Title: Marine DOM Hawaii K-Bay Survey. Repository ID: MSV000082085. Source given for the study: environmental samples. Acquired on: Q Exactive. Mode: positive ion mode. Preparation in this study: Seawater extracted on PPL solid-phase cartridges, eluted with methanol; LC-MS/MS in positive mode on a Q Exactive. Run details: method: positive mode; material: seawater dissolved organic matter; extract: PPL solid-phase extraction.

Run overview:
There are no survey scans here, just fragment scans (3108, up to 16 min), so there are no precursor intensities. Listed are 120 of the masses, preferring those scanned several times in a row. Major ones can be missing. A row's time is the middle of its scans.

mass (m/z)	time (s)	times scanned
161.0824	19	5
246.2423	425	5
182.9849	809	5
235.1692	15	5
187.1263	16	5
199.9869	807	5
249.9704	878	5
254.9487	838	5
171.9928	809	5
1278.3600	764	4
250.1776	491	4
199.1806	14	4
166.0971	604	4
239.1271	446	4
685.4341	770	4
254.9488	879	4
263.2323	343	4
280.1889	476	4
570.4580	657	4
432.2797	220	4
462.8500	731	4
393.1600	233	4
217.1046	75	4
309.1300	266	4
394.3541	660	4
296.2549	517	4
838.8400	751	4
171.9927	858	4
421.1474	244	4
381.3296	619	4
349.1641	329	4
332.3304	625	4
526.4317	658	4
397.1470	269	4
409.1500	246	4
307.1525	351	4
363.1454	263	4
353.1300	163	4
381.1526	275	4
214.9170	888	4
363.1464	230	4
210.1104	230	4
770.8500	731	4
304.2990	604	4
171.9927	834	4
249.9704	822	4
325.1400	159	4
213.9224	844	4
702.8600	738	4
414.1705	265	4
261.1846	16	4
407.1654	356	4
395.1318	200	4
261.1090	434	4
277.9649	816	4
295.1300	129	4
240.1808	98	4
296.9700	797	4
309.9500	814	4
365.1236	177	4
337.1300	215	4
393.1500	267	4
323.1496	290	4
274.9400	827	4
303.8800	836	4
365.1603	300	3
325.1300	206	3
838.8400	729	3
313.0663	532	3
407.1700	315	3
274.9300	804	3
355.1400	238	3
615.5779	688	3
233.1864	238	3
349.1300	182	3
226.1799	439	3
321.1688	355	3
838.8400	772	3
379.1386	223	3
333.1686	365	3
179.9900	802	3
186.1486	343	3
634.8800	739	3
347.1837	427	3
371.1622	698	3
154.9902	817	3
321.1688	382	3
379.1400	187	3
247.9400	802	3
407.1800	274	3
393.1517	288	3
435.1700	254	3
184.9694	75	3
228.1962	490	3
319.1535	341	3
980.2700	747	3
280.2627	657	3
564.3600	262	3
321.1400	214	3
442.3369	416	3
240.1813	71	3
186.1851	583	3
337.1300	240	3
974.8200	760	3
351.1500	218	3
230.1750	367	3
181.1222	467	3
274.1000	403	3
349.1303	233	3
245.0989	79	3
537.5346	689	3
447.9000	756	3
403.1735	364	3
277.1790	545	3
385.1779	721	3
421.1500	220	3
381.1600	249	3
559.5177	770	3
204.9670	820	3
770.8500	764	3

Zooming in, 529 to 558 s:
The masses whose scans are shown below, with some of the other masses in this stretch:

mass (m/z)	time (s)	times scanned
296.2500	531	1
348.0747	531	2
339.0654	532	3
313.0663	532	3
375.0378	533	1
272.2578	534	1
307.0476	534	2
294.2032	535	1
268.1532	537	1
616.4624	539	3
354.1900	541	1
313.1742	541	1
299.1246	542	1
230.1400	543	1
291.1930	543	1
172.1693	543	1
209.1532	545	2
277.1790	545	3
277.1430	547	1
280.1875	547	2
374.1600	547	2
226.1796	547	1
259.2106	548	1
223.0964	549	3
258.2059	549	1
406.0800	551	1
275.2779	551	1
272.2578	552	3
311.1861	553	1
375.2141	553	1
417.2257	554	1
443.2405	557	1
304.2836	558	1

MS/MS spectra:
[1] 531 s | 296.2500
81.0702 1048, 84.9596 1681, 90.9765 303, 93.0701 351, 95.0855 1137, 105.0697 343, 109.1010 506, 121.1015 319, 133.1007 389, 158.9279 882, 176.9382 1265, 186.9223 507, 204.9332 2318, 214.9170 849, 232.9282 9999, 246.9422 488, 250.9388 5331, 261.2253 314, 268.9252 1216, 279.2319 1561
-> Reads as inorganic or metal-containing ion.

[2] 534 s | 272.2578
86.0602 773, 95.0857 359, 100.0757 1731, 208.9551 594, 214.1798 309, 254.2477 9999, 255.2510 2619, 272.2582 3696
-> C16H34NO2+; most likely C16H33NO2 as [M+H]+. No structure assigned.
Structure candidates for C16H33NO2 [M+H]+, most likely first: CCCCCCCCCCCCN1CCOC(O)C1 (in silico) (0.11); not listed (0.89)
Fragment ions: 272.2582: C16H34NO2+ (precursor); 254.2477: C16H32NO+; 100.0757: C5H10NO+; 86.0602: C4H8NO+

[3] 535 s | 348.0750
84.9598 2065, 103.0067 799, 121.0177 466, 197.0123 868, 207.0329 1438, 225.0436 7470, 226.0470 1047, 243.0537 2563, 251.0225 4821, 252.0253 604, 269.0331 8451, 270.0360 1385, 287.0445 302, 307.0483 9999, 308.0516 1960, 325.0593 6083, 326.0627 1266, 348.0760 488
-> Reads as metal adduct ion.

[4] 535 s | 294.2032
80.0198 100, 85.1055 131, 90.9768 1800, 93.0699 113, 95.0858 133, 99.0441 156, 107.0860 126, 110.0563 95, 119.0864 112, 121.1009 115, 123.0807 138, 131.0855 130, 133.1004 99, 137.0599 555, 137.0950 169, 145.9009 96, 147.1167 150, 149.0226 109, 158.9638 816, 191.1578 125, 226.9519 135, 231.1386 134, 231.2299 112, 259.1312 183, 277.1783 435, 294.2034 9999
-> Tentative composition C15H29NNaO3+. Another ion of the same compound would help confirm this.

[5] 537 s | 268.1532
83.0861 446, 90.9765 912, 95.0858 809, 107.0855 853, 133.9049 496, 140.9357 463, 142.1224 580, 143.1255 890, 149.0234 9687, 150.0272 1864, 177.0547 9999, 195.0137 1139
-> C14H22NO4+; most likely C14H18O4 as [M+NH4]+. No structure assigned. Some main peaks are unassigned, so the spectrum may be mixed.

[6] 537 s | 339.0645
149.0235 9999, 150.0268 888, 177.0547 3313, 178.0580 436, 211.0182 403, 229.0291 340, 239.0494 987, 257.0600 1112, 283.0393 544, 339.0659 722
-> Probably not a sample metabolite as such: calcium adduct ion, CaC16H15N2O4+.

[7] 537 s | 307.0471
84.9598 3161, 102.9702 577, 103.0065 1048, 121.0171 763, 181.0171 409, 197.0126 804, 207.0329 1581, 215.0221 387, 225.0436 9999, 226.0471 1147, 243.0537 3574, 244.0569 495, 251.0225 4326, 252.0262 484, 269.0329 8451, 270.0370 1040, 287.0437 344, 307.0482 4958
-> Reads as metal adduct ion.

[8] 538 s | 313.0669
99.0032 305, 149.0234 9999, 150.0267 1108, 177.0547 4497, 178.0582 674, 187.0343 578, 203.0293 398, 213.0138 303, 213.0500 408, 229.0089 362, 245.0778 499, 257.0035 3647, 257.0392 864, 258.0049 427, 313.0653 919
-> Mass differences fit C4H8 to 257.0035. Candidate ion formulas, none certain: C12H13N2O8+, score 0.48.

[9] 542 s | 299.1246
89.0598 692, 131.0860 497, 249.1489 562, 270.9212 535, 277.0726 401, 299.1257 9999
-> Tentative composition C16H20NaO4+.

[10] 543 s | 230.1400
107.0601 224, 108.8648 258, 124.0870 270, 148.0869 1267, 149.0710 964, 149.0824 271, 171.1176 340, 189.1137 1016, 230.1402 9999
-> Tentative composition C12H16N5+.
Fragment ions: 230.1402: C12H16N5+ (precursor); 189.1137: C10H13N4+; 149.0824: C7H9N4+; 148.0869: C8H10N3+; 124.0870: C6H10N3+; 107.0601: C6H7N2+

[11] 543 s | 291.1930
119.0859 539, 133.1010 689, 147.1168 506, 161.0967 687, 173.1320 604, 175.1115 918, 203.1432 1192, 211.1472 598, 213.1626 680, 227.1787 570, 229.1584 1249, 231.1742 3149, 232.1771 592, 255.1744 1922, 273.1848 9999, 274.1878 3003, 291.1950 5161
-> Tentative composition C18H27O3+. This scan alone may not settle the call.
Fragment ions: 291.1950: C18H27O3+ (precursor); 273.1848: C18H25O2+; 255.1744: C18H23O+; 231.1742: C16H23O+; 229.1584: C16H21O+; 227.1787: C17H23+; 213.1626: C16H21+; 211.1472: C16H19+; 203.1432: C14H19O+; 175.1115: C12H15O+; 173.1320: C13H17+; 161.0967: C11H13O+; 147.1168: C11H15+; 133.1010: C10H13+; 119.0859: C9H11+

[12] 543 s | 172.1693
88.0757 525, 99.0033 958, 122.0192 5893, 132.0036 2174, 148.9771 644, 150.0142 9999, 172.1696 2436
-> The ion is C10H22NO+. Some main peaks are unassigned, so the spectrum may be mixed.

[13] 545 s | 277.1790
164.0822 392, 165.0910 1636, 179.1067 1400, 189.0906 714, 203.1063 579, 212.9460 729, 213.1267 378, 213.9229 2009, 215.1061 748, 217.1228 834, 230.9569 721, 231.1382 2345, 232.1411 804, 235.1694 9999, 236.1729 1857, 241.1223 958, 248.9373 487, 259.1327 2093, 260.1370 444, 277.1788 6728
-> C17H25O3+; most likely C17H24O3 as [M+H]+. No structure assigned.
Structure candidates for C17H24O3 [M+H]+, most likely first: 4-(2,6-dimethoxy-4-pentylphenyl)but-3-en-2-one, CCCCCc1cc(OC)c(C=CC(C)=O)c(OC)c1 (0.14); not listed (0.86)
Fragment ions: 277.1788: C17H25O3+ (precursor); 235.1694: C15H23O2+; 231.1382: C15H19O2+; 217.1228: C14H17O2+; 215.1061: C14H15O2+; 203.1063: C13H15O2+; 189.0906: C12H13O2+; 179.1067: C11H15O2+; 165.0910: C10H13O2+

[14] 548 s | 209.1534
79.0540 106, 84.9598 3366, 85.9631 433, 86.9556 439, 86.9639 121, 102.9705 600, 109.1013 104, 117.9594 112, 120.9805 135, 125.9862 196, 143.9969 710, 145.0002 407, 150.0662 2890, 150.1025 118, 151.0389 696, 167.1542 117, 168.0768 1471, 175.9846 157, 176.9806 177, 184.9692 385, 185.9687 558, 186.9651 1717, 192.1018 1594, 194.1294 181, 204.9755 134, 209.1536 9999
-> The ion is C13H21O2+. This scan alone may not settle the call.

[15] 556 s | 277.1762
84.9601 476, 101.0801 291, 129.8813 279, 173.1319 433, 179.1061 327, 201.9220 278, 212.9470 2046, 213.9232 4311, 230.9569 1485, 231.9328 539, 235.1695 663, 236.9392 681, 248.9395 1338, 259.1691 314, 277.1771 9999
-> Tentative composition C15H26NaO3+. This scan alone may not settle the call.

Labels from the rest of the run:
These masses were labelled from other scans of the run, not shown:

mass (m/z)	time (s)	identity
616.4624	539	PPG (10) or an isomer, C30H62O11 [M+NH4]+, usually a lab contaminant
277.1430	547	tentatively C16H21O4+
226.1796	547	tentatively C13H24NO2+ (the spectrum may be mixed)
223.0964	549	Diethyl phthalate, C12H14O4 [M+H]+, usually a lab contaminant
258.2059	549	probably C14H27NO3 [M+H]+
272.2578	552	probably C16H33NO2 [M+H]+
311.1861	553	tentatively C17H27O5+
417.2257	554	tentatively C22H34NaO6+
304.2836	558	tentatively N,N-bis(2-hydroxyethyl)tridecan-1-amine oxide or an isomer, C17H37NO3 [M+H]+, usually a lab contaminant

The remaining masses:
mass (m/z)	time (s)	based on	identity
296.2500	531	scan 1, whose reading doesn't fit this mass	unlabelled
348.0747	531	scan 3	probably a metal adduct ion
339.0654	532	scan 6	probably a calcium adduct ion
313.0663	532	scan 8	unlabelled
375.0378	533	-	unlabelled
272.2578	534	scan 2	probably C16H33NO2 [M+H]+
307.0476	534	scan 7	probably a metal adduct ion
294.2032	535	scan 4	tentatively C15H29NNaO3+
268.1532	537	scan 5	probably C14H18O4 [M+NH4]+ (the spectrum may be mixed)
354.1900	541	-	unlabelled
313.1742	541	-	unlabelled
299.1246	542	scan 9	tentatively C16H20NaO4+
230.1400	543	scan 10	tentatively C12H16N5+
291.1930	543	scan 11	tentatively C18H27O3+
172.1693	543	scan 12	probably C10H22NO+ (the spectrum may be mixed)
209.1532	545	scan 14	probably C13H21O2+
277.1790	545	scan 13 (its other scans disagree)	probably C17H24O3 [M+H]+
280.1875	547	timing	probably [M+Na]+ of the molecule that gives 258.2059 (C14H27NO3)
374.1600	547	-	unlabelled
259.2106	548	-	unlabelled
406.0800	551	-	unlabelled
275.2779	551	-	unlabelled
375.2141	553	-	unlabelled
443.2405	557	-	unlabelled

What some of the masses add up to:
- At 549 s, 2 masses probably come from one molecule, C14H27NO3: 258.2059 [M+H]+ and 280.1875 [M+Na]+.